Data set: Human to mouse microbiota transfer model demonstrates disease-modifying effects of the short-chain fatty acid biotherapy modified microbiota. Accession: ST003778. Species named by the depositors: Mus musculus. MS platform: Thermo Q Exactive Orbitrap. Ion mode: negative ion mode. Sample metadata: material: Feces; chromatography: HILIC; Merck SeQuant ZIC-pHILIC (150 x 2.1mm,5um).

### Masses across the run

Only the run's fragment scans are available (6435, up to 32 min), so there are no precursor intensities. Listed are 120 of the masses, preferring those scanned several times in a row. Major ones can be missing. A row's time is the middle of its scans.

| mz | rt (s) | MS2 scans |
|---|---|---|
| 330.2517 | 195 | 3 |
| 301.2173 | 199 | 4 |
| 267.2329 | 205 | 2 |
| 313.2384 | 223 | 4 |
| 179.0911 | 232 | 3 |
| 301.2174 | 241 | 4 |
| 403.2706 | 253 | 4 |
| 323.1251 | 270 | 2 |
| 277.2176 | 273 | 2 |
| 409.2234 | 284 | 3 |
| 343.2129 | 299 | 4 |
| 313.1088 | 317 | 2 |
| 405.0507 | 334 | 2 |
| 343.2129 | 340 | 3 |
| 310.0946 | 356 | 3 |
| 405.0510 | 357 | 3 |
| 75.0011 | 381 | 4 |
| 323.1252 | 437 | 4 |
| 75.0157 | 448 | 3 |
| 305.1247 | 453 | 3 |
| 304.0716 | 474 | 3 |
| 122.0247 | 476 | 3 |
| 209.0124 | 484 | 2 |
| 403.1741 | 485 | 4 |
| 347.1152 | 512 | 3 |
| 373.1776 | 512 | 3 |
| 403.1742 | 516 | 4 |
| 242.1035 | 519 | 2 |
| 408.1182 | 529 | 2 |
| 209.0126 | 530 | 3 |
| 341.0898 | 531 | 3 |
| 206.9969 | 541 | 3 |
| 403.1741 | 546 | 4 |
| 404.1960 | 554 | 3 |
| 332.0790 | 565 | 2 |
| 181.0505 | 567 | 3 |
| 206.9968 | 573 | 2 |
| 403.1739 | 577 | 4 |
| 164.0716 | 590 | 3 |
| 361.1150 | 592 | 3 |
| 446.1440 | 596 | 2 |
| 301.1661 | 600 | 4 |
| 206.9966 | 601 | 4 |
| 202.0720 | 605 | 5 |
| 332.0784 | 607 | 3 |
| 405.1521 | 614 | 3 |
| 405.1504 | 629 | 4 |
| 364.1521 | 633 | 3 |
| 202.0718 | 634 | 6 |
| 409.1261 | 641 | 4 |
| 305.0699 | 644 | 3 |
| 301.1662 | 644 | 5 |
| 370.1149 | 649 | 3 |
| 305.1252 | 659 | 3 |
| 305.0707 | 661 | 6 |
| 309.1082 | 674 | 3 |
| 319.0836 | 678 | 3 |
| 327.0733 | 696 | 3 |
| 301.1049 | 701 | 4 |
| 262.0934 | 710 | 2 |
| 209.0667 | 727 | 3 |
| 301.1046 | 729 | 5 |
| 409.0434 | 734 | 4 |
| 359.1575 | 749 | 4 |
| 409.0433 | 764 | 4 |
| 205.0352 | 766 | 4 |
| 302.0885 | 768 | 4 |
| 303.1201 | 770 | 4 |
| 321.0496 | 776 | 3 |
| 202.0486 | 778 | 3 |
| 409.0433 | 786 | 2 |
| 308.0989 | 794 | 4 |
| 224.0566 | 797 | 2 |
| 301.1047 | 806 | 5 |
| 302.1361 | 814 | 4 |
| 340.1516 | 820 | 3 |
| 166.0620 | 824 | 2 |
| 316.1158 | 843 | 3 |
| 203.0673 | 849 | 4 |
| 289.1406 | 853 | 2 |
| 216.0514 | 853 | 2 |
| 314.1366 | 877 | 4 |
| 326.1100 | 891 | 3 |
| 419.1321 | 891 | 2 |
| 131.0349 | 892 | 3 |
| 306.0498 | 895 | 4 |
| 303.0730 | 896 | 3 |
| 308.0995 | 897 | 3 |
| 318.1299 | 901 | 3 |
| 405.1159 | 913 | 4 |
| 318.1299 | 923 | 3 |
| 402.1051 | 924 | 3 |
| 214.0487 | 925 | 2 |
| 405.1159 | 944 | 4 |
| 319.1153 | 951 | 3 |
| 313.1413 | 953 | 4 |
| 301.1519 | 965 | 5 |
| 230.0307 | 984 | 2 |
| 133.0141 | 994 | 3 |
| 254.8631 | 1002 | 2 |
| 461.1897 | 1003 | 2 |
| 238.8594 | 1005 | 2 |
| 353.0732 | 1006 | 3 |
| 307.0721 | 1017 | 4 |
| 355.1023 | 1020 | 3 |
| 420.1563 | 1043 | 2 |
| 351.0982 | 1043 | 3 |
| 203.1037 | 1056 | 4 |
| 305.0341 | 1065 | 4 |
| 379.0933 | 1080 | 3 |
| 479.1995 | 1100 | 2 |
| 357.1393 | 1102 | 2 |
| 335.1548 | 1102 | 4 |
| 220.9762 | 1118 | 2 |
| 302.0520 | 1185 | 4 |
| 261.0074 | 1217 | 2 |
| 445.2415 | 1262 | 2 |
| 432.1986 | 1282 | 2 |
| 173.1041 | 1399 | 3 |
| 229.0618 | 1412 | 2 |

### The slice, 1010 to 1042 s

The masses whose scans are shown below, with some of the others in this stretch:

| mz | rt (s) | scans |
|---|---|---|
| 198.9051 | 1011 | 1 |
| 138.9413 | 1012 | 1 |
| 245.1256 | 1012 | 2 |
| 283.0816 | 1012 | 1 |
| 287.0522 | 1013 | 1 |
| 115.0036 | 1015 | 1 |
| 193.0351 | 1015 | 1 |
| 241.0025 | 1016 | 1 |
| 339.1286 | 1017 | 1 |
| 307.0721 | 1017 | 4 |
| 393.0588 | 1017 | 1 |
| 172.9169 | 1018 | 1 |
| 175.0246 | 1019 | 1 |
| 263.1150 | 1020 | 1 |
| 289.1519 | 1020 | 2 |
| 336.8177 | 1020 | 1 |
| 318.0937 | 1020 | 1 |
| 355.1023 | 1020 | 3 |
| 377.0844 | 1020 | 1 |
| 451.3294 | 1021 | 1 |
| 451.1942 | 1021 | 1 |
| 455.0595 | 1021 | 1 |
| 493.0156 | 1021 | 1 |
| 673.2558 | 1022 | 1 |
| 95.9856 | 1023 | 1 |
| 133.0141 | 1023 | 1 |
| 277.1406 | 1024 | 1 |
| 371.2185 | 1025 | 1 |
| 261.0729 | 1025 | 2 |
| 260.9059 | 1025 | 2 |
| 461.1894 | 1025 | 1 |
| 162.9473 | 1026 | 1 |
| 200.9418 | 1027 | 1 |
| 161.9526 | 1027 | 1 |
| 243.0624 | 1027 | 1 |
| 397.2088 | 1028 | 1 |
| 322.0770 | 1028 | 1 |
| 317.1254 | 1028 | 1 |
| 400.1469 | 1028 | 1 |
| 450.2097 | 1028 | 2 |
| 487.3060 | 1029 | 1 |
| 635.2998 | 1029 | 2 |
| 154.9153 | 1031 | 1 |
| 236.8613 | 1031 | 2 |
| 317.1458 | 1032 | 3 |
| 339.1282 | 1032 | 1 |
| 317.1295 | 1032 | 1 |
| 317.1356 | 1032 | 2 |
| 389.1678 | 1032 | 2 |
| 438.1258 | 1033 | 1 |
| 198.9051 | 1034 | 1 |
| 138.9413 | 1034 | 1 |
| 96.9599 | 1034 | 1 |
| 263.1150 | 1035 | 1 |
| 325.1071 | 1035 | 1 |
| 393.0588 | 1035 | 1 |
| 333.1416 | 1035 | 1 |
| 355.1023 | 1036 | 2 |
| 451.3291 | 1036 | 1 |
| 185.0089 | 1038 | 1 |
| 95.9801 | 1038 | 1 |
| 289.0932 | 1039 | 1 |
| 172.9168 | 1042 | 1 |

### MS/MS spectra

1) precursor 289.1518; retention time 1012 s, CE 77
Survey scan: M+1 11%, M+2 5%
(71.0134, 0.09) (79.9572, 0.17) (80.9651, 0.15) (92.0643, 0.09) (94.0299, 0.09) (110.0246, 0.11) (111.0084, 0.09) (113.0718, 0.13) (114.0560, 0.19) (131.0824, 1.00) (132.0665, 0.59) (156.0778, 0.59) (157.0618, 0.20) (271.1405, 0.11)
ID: Composition C11H21N4O5-; not identified further.
Assigned peaks: 271.1405 C11H19N4O4- loss of H2O; 157.0618 C6H9N2O3- loss of C5H12N2O2; 156.0778 C6H10N3O2- loss of C5H11NO3; 132.0665 C5H10NO3- loss of C6H11N3O2; 131.0824 C5H11N2O2- loss of C6H10N2O3; 114.0560 C5H8NO2- loss of C6H13N3O3; 113.0718 C5H9N2O- loss of C6H12N2O4; 111.0084 C5H3O3- loss of C6H18N4O2; 110.0246 C5H4NO2- loss of C6H17N3O3; 94.0299 C5H4NO- loss of C6H17N3O4; 71.0134 C3H3O2-

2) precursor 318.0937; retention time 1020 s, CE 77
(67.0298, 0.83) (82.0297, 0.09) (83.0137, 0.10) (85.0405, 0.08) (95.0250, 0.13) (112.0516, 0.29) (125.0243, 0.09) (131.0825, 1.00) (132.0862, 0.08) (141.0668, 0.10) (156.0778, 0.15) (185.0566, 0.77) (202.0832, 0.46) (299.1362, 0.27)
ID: Candidate ion formulas, none certain: C11H16N3O8-, score 0.82. If right, neutral C11H17N3O8, [M-H]-. If C11H16N3O8-: fragment formulas: 202.0832 C7H12N3O4-, 185.0566 C7H9N2O4-, 156.0778 C6H10N3O2-, 141.0668 C6H9N2O2-, 131.0825 C5H11N2O2-, 125.0243 C6H5O3-, 112.0516 C4H6N3O-, 95.0250 C4H3N2O-, 85.0405 C3H5N2O-, 83.0137 C4H3O2-, 82.0297 C4H4NO-, 67.0298 C3H3N2-. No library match. The spectrum may be mixed.

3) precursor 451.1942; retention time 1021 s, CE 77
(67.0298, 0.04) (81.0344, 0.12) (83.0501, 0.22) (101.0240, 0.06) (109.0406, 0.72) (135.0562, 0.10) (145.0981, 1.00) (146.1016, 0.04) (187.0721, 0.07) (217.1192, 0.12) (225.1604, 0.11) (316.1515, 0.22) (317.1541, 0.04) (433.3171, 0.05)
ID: Small ions: 145.0981 C6H13N2O2-, 109.0406 C5H5N2O-, 101.0240 C4H5O3-, 83.0501 C5H7O-, 81.0344 C5H5O-. Candidate ion formulas, none certain: C19H27N6O7-, score 0.23. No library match. The spectrum may be mixed.

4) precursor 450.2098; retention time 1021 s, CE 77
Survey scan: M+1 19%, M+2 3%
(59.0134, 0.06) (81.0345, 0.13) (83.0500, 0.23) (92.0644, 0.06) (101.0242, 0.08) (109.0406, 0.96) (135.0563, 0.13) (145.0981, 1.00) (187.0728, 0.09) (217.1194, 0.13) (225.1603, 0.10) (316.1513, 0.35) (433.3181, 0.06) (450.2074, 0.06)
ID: Small ions: 145.0981 C6H13N2O2-, 109.0406 C5H5N2O-, 101.0242 C4H5O3-, 83.0500 C5H7O-, 81.0345 C5H5O-, 59.0134 C2H3O2-. Candidate ion formulas, none certain: C18H32N3O10-, score 0.41. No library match.

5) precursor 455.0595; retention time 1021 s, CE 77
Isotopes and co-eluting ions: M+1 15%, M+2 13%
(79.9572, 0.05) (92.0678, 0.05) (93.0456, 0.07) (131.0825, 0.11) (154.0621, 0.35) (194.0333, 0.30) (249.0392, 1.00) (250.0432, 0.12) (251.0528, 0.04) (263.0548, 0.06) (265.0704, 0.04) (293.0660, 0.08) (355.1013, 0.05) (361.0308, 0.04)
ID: Small ions: 154.0621 C6H8N3O2-, 131.0825 C5H11N2O2-, 93.0456 C5H5N2-. No formula scored well. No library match.

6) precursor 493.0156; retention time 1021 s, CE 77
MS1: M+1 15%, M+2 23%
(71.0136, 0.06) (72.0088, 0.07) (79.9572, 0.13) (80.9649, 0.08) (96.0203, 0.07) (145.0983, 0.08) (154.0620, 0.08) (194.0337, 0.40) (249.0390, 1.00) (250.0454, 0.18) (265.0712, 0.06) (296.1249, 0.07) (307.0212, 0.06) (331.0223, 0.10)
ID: Small ions: 154.0620 C6H8N3O2-, 145.0983 C6H13N2O2-, 96.0203 C3H2N3O-, 72.0088 C2H2NO2-, 71.0136 C3H3O2-. No formula scored well. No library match.

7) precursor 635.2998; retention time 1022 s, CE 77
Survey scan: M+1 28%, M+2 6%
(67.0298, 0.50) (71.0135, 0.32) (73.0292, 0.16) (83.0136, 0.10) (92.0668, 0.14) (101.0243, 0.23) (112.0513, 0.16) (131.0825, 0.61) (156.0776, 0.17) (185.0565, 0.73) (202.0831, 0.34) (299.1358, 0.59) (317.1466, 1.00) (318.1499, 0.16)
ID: The ion at 317.1466 would be the monomer if this is a proton-bound dimer. Small ions: 156.0776 C6H10N3O2-, 131.0825 C5H11N2O2-, 112.0513 C4H6N3O-, 101.0243 C4H5O3-, 83.0136 C4H3O2-, 73.0292 C3H5O2-, 71.0135 C3H3O2-, 67.0298 C3H3N2-. No formula scored well. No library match.

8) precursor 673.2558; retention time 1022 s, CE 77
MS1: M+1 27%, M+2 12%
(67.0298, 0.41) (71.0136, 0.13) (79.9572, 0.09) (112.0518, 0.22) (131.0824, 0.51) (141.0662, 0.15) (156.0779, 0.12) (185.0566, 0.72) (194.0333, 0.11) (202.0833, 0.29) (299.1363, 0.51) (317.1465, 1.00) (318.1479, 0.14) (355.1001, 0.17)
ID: Small ions: 156.0779 C6H10N3O2-, 141.0662 C6H9N2O2-, 131.0824 C5H11N2O2-, 112.0518 C4H6N3O-, 71.0136 C3H3O2-, 67.0298 C3H3N2-. No formula scored well. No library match.

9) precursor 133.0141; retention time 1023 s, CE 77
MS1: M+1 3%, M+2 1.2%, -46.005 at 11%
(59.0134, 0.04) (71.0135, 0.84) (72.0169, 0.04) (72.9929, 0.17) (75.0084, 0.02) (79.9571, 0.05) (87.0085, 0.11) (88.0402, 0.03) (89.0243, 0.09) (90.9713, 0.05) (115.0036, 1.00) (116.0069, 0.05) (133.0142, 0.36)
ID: Malic acid, C4H6O5, [M-H]-, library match (level 2). SMILES O=C(O)CC(O)C(=O)O.
Assigned peaks: 133.0142 precursor; 115.0036 C4H3O4- loss of H2O; 89.0243 C3H5O3- loss of CO2; 87.0085 C3H3O3- loss of CH2O2; 72.9929 C2HO3- loss of C2H4O2; 71.0135 C3H3O2- loss of CH2O3

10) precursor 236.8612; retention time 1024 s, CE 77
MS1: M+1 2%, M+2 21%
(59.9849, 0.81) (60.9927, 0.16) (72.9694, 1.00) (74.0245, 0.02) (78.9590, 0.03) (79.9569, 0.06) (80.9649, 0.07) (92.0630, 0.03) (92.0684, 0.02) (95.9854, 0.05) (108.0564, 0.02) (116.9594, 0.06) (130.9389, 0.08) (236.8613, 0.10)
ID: Likely inorganic or metal-containing ion.

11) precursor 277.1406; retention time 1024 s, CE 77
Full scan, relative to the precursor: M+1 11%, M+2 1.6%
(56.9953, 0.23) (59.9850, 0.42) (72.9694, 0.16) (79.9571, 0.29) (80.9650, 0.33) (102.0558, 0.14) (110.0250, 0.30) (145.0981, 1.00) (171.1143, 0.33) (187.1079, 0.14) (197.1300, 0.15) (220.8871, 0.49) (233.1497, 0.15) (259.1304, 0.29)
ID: Best ion formula, uncertain: C11H21N2O6-. Likely class: Carboxylic acids and derivatives.
Assigned peaks: 259.1304 C11H19N2O5- loss of H2O; 233.1497 C10H21N2O4- loss of CO2; 197.1300 C10H17N2O2- loss of CH4O4; 187.1079 C8H15N2O3- loss of C3H6O3; 171.1143 C8H15N2O2- loss of C3H6O4; 145.0981 C6H13N2O2- loss of C5H8O4; 110.0250 C5H4NO2-; 102.0558 C4H8NO2- loss of C7H13NO4

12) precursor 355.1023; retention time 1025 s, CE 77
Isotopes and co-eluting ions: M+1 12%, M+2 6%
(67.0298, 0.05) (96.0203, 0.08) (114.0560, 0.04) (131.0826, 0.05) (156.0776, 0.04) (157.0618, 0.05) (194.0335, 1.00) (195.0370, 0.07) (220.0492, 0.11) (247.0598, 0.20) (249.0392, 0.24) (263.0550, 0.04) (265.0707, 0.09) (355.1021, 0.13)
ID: The ion is best explained as C10H20N4O8P-.
Assigned peaks: 355.1021 precursor; 265.0707 C7H14N4O5P- loss of C3H6O3; 263.0550 C7H12N4O5P- loss of C3H8O3; 249.0392 C6H10N4O5P- loss of C4H10O3; 247.0598 C7H12N4O4P- loss of C3H8O4; 220.0492 C6H11N3O4P- loss of C4H9NO4; 194.0335 C4H9N3O4P- loss of C6H11NO4; 157.0618 C6H9N2O3- loss of C4H11N2O5P; 156.0776 C6H10N3O2- loss of C4H10NO6P; 131.0826 C5H11N2O2-; 96.0203 C3H2N3O-; 67.0298 C3H3N2-

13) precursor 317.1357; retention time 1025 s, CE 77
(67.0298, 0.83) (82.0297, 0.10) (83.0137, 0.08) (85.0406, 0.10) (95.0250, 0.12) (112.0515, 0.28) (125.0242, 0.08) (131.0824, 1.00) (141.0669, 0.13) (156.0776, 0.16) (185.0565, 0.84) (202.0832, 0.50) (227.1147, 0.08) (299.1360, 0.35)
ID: Small ions: 156.0776 C6H10N3O2-, 141.0669 C6H9N2O2-, 131.0824 C5H11N2O2-, 125.0242 C6H5O3-, 112.0515 C4H6N3O-, 95.0250 C4H3N2O-, 85.0406 C3H5N2O-, 83.0137 C4H3O2-, 82.0297 C4H4NO-, 67.0298 C3H3N2-. Candidate ion formulas, none certain: C13H21N2O7-, score 0.12. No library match. The spectrum may be mixed.

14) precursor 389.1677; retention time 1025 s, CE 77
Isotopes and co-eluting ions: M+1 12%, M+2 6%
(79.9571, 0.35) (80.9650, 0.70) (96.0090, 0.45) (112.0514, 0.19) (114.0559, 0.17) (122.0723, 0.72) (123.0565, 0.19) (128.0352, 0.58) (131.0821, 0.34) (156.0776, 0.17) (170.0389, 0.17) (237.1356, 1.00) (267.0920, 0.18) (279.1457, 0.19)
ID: Small ions: 156.0776 C6H10N3O2-, 131.0821 C5H11N2O2-, 128.0352 C5H6NO3-, 123.0565 C6H7N2O-, 122.0723 C6H8N3-, 114.0559 C5H8NO2-, 112.0514 C4H6N3O-, 96.0090 C4H2NO2-. No formula scored well. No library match.

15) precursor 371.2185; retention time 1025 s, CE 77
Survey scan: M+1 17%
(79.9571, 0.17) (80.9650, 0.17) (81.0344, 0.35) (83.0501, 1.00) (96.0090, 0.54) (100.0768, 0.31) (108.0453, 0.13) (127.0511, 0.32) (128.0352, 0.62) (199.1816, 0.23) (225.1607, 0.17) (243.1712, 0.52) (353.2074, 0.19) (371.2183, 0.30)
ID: Ion C18H31N2O6-, likely [M-H]- of C18H32N2O6; structure open.
Assigned peaks: 371.2183 precursor; 353.2074 C18H29N2O5- loss of H2O; 243.1712 C12H23N2O3- loss of C6H8O3; 225.1607 C12H21N2O2- loss of C6H10O4; 199.1816 C11H23N2O- loss of C7H8O5; 128.0352 C5H6NO3-; 127.0511 C5H7N2O2-; 108.0453 C6H6NO-; 100.0768 C5H10NO-; 96.0090 C4H2NO2-; 83.0501 C5H7O-; 81.0344 C5H5O-
Candidates for C18H32N2O6 [M-H]-, with the chance of each: O=C(O)CCCCC(=O)NCCCCCCNC(=O)CCCCC(=O)O 0.51; not listed 0.49

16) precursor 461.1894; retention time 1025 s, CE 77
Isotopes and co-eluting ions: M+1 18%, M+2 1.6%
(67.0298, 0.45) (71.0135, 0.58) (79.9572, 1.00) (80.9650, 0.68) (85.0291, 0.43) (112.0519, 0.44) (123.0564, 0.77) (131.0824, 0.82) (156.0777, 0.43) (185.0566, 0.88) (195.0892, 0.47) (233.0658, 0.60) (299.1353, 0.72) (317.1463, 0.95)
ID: Precursor loses C6H10O5 to 299.1353. Small ions: 156.0777 C6H10N3O2-, 131.0824 C5H11N2O2-, 123.0564 C6H7N2O-, 85.0291 C4H5O2-, 71.0135 C3H3O2-, 67.0298 C3H3N2-. No formula scored well. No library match.

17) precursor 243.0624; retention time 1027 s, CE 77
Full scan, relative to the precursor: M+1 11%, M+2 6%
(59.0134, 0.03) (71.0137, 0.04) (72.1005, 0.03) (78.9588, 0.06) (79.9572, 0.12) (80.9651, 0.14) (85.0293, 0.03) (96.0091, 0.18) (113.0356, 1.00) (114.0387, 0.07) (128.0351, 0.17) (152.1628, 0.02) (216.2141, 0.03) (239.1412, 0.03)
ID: Composition C9H11N2O6-; not identified further. This ion alone may not settle the call.
Assigned peaks: 128.0351 C5H6NO3- loss of C4H5NO3; 113.0356 C4H5N2O2- loss of C5H6O4; 96.0091 C4H2NO2- loss of C5H9NO4

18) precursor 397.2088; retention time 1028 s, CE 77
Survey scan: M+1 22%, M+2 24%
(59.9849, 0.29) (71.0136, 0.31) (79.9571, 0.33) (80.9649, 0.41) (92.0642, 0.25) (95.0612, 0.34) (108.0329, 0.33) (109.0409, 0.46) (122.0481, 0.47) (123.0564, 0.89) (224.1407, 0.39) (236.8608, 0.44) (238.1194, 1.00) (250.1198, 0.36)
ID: Small ions: 123.0564 C6H7N2O-, 109.0409 C5H5N2O-, 95.0612 C5H7N2-, 71.0136 C3H3O2-. Candidate ion formulas, none certain: C18H29N4O6-, score 0.12. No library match.

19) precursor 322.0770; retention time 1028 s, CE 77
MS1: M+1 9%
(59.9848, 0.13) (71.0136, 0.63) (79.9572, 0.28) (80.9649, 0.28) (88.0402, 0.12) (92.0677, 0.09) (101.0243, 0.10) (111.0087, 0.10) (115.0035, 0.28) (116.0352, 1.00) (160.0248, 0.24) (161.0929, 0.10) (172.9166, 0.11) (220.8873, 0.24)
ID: Precursor loses C6H10O5 to 160.0248. Small ions: 116.0352 C4H6NO3-, 115.0035 C4H3O4-, 111.0087 C5H3O3-, 101.0243 C4H5O3-, 88.0402 C3H6NO2-, 71.0136 C3H3O2-. Candidate ion formulas, none certain: C11H16NO10-, score 0.39. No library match.

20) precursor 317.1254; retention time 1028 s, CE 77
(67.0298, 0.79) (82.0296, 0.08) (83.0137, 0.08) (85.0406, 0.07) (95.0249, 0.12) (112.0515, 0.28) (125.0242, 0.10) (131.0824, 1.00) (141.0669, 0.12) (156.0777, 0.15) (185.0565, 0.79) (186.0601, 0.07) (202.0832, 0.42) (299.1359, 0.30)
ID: Candidate ion formulas, none certain: C15H17N4O4-, score 0.71. If right, neutral C15H18N4O4, [M-H]-. If C15H17N4O4-: peaks explained: 202.0832 C7H12N3O4-, 185.0565 C7H9N2O4-, 156.0777 C6H10N3O2-, 141.0669 C6H9N2O2-, 131.0824 C5H11N2O2-, 125.0242 C6H5O3-, 112.0515 C4H6N3O-, 95.0249 C4H3N2O-, 85.0406 C3H5N2O-, 83.0137 C4H3O2-, 82.0296 C4H4NO-, 67.0298 C3H3N2-. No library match. The spectrum may be mixed.

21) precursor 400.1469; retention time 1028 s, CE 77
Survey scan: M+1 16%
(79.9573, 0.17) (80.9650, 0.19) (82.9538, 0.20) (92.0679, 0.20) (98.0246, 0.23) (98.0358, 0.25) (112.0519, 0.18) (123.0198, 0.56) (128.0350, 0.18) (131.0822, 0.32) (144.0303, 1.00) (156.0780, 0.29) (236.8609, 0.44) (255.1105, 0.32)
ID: Small ions: 144.0303 C5H6NO4-, 131.0822 C5H11N2O2-, 128.0350 C5H6NO3-, 123.0198 C5H3N2O2-, 98.0358 C3H4N3O-, 98.0246 C4H4NO2-. No formula scored well. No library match.

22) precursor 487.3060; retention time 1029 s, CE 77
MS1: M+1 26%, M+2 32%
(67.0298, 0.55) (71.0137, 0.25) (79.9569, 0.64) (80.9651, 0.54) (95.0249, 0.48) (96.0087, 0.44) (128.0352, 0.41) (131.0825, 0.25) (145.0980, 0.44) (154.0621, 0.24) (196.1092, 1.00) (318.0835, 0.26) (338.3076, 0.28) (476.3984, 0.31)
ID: Small ions: 154.0621 C6H8N3O2-, 145.0980 C6H13N2O2-, 131.0825 C5H11N2O2-, 128.0352 C5H6NO3-, 96.0087 C4H2NO2-, 95.0249 C4H3N2O-, 71.0137 C3H3O2-, 67.0298 C3H3N2-. No formula scored well. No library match.

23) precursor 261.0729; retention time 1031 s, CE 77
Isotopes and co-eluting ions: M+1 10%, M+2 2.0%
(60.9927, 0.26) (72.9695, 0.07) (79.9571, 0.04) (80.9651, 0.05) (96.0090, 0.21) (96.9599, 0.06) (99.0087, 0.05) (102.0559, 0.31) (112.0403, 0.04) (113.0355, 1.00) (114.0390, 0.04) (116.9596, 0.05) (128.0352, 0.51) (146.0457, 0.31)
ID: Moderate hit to Asp-Glu, OC(=O)CCC(NC(=O)C(N)CC(=O)O)C(=O)O; C9H14N2O7 as [M-H]-. The formula is firmer than the structure.
Assigned peaks: 146.0457 C5H8NO4- loss of C4H5NO3; 128.0352 C5H6NO3- loss of C4H7NO4; 113.0355 C4H5N2O2- loss of C5H8O5; 102.0559 C4H8NO2- loss of C5H5NO5; 96.0090 C4H2NO2- loss of C5H11NO5

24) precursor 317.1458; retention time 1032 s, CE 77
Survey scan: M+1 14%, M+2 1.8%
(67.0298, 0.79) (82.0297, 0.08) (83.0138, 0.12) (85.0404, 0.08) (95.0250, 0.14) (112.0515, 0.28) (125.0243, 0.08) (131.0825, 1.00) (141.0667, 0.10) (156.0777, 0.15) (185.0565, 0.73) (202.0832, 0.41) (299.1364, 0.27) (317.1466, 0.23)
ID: Best ion formula, uncertain: C12H21N4O6-.
Assigned peaks: 317.1466 precursor; 299.1364 C12H19N4O5- loss of H2O; 202.0832 C7H12N3O4- loss of C5H9NO2; 185.0565 C7H9N2O4- loss of C5H12N2O2; 156.0777 C6H10N3O2- loss of C6H11NO4; 141.0667 C6H9N2O2- loss of C6H12N2O4; 131.0825 C5H11N2O2- loss of C7H10N2O4; 125.0243 C6H5O3- loss of C6H16N4O3; 112.0515 C4H6N3O-; 95.0250 C4H3N2O-; 85.0404 C3H5N2O-; 83.0138 C4H3O2-; 82.0297 C4H4NO-; 67.0298 C3H3N2-

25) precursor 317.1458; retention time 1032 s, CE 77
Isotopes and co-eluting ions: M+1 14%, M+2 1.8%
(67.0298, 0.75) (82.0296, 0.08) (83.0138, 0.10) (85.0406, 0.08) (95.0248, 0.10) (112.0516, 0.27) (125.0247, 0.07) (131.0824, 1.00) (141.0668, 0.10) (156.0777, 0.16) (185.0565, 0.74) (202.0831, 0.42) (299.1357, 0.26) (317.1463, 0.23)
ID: Best ion formula, uncertain: C12H21N4O6-.
Assigned peaks: 317.1463 precursor; 299.1357 C12H19N4O5- loss of H2O; 202.0831 C7H12N3O4- loss of C5H9NO2; 185.0565 C7H9N2O4- loss of C5H12N2O2; 156.0777 C6H10N3O2- loss of C6H11NO4; 141.0668 C6H9N2O2- loss of C6H12N2O4; 131.0824 C5H11N2O2- loss of C7H10N2O4; 125.0247 C6H5O3- loss of C6H16N4O3; 112.0516 C4H6N3O-; 95.0248 C4H3N2O-; 85.0406 C3H5N2O-; 83.0138 C4H3O2-; 82.0296 C4H4NO-; 67.0298 C3H3N2-

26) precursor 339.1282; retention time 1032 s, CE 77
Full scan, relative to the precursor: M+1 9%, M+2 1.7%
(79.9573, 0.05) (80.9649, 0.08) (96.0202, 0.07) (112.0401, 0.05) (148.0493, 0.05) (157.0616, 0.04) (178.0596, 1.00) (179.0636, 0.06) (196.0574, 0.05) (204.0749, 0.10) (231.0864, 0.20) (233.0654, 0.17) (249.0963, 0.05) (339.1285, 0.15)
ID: Best ion formula, uncertain: C12H20N4NaO6-. This ion alone may not settle the call.
Assigned peaks: 339.1285 precursor; 249.0963 C9H14N4NaO3- loss of C3H6O3; 233.0654 C8H10N4NaO3- loss of C4H10O3; 204.0749 C8H11N3NaO2- loss of C4H9NO4; 196.0574 C4H10N3O6- loss of C8H10NNa; 178.0596 C6H9N3NaO2- loss of C6H11NO4; 157.0616 C6H9N2O3- loss of C6H11N2NaO3; 148.0493 C5H7N3NaO- loss of C7H13NO5; 112.0401 C5H6NO2-; 96.0202 C3H2N3O-

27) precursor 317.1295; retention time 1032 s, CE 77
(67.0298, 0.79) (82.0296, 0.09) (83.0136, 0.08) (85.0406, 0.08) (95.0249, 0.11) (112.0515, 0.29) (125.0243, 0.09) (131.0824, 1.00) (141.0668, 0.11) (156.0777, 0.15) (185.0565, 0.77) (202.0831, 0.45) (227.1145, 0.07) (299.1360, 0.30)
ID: Small ions: 156.0777 C6H10N3O2-, 141.0668 C6H9N2O2-, 131.0824 C5H11N2O2-, 112.0515 C4H6N3O-, 95.0249 C4H3N2O-, 85.0406 C3H5N2O-, 83.0136 C4H3O2-, 82.0296 C4H4NO-, 67.0298 C3H3N2-. No formula scored well. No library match. The spectrum may be mixed.

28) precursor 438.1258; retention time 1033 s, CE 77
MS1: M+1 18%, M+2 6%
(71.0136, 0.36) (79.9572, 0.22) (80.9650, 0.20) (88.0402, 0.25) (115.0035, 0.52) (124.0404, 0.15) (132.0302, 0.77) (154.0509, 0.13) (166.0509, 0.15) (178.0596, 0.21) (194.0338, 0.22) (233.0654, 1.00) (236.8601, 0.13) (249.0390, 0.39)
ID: Small ions: 154.0509 C7H8NO3-, 124.0404 C6H6NO2-, 115.0035 C4H3O4-, 88.0402 C3H6NO2-, 71.0136 C3H3O2-. No formula scored well. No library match.

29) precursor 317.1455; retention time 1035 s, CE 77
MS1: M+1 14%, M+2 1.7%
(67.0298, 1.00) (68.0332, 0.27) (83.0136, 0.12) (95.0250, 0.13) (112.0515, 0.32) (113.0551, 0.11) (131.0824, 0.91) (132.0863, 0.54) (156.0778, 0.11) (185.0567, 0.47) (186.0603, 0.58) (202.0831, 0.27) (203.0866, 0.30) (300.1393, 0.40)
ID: Ion C12H21N4O6-, likely [M-H]- of C12H22N4O6; structure open.
Assigned peaks: 202.0831 C7H12N3O4- loss of C5H9NO2; 185.0567 C7H9N2O4- loss of C5H12N2O2; 156.0778 C6H10N3O2- loss of C6H11NO4; 131.0824 C5H11N2O2- loss of C7H10N2O4; 112.0515 C4H6N3O-; 95.0250 C4H3N2O-; 83.0136 C4H3O2-; 67.0298 C3H3N2-
Candidates for C12H22N4O6 [M-H]-, with the chance of each: Imidazolone A, NC(CCCN=C1NC(=O)C(CC(O)C(O)CO)N1)C(=O)O 0.46; N=C1NC(=O)C(CC(O)C(O)CO)N1CCCC(N)C(=O)O 0.04; not listed 0.50

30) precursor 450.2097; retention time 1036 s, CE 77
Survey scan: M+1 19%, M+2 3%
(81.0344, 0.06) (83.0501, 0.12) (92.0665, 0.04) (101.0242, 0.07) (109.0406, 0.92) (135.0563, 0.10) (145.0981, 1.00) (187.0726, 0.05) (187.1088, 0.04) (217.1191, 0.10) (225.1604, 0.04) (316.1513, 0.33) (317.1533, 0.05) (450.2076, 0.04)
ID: Candidate ion formulas, none certain: C18H32N3O10-, score 0.58. If C18H32N3O10-: peaks explained: 316.1513 C13H22N3O6-, 225.1604 C12H21N2O2-, 217.1191 C9H17N2O4-, 187.0726 C7H11N2O4-, 145.0981 C6H13N2O2-, 135.0563 C7H7N2O-, 109.0406 C5H5N2O-, 101.0242 C4H5O3-, 83.0501 C5H7O-, 81.0344 C5H5O-. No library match.

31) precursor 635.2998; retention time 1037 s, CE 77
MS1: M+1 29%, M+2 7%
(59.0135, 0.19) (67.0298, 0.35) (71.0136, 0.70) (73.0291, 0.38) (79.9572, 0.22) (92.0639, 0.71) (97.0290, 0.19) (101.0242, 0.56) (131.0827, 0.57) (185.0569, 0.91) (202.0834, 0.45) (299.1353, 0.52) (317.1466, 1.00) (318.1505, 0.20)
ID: Best ion formula, uncertain: C24H43N8O12-. This ion alone may not settle the call.
Assigned peaks: 202.0834 C7H12N3O4-; 131.0827 C5H11N2O2-; 101.0242 C4H5O3-; 97.0290 C5H5O2-; 92.0639 C7H8-•; 73.0291 C3H5O2-; 71.0136 C3H3O2-; 67.0298 C3H3N2-; 59.0135 C2H3O2-

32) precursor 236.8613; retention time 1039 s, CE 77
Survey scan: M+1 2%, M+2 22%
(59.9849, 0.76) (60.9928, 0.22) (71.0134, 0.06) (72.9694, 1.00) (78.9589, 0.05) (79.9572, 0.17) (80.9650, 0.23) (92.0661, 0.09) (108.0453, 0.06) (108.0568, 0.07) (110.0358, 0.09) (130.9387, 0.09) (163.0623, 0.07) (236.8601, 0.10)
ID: Likely inorganic or metal-containing ion.

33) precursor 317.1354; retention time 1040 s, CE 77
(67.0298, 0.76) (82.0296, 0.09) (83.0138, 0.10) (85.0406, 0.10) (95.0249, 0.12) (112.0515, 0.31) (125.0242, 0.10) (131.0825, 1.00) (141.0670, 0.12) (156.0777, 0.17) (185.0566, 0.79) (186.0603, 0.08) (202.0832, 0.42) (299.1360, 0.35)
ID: Small ions: 156.0777 C6H10N3O2-, 141.0670 C6H9N2O2-, 131.0825 C5H11N2O2-, 125.0242 C6H5O3-, 112.0515 C4H6N3O-, 95.0249 C4H3N2O-, 85.0406 C3H5N2O-, 83.0138 C4H3O2-, 82.0296 C4H4NO-, 67.0298 C3H3N2-. No formula scored well. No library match.

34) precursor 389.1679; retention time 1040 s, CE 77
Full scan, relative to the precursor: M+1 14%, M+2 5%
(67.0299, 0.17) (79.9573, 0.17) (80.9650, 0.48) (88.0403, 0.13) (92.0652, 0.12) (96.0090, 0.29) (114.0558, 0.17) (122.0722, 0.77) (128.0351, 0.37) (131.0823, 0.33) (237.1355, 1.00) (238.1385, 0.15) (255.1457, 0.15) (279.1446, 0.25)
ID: Small ions: 131.0823 C5H11N2O2-, 128.0351 C5H6NO3-, 122.0722 C6H8N3-, 114.0558 C5H8NO2-, 96.0090 C4H2NO2-, 88.0403 C3H6NO2-, 67.0299 C3H3N2-. No formula scored well. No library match.

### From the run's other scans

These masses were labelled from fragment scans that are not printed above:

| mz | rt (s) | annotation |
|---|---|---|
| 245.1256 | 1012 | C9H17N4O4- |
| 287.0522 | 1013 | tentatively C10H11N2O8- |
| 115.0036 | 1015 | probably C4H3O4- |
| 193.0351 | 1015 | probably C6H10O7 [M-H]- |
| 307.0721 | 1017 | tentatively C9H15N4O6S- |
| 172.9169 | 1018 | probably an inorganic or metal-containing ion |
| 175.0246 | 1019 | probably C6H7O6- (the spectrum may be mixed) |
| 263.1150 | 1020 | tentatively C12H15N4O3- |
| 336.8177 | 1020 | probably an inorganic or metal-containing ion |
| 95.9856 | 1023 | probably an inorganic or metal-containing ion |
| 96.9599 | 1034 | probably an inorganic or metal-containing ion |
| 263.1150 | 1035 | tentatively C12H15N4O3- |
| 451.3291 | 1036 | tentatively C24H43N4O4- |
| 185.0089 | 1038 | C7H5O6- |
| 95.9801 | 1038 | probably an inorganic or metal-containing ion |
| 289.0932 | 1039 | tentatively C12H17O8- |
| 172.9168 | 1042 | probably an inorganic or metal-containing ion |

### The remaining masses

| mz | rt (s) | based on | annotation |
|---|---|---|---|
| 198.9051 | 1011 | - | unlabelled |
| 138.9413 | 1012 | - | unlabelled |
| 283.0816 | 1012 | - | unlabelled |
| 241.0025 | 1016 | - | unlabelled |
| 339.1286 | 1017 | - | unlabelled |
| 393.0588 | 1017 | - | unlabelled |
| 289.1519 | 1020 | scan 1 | C11H21N4O5- |
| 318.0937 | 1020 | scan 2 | unlabelled |
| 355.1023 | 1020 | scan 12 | C10H20N4O8P- |
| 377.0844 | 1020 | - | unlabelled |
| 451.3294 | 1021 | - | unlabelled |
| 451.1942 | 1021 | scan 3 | unlabelled |
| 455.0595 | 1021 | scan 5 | unlabelled |
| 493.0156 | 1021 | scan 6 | unlabelled |
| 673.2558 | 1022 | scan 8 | unlabelled |
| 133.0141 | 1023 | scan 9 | putatively Malic acid, C4H6O5 [M-H]- |
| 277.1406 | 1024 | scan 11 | tentatively C11H21N2O6- |
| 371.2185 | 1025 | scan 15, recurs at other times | probably C18H32N2O6 [M-H]- (perhaps background, or a peak's tail) |
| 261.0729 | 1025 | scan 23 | tentatively Asp-Glu or an isomer, C9H14N2O7 [M-H]- |
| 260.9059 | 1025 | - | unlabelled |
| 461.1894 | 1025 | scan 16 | unlabelled |
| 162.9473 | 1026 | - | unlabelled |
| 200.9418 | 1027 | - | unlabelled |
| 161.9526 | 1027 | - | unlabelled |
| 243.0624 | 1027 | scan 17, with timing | probably [M-H-H2O]- of the molecule that gives 261.0729 (tentatively Asp-Glu or an isomer) |
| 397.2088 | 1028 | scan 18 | unlabelled |
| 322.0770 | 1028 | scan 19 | unlabelled |
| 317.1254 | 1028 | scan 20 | unlabelled |
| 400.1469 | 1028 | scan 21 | unlabelled |
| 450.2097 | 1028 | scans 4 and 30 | unlabelled |
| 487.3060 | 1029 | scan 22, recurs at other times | unlabelled (perhaps background, or a peak's tail) |
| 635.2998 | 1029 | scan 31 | tentatively C24H43N8O12- |
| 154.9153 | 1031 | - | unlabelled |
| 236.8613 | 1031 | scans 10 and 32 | probably an inorganic or metal-containing ion |
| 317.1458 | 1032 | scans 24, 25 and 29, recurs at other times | probably C12H22N4O6 [M-H]- (perhaps background, or a peak's tail) |
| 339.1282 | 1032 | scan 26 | tentatively C12H20N4NaO6- |
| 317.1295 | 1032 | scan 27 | unlabelled |
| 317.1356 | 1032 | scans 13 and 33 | unlabelled |
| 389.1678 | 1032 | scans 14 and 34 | unlabelled |
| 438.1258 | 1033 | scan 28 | unlabelled |
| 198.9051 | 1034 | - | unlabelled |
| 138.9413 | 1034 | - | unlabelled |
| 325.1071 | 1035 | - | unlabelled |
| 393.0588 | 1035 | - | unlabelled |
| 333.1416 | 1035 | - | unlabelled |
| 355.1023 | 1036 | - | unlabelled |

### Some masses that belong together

- At 1025 s, 2 masses probably come from one molecule, tentatively Asp-Glu or an isomer (C9H14N2O7): 261.0729 [M-H]- and 243.0624 [M-H-H2O]-.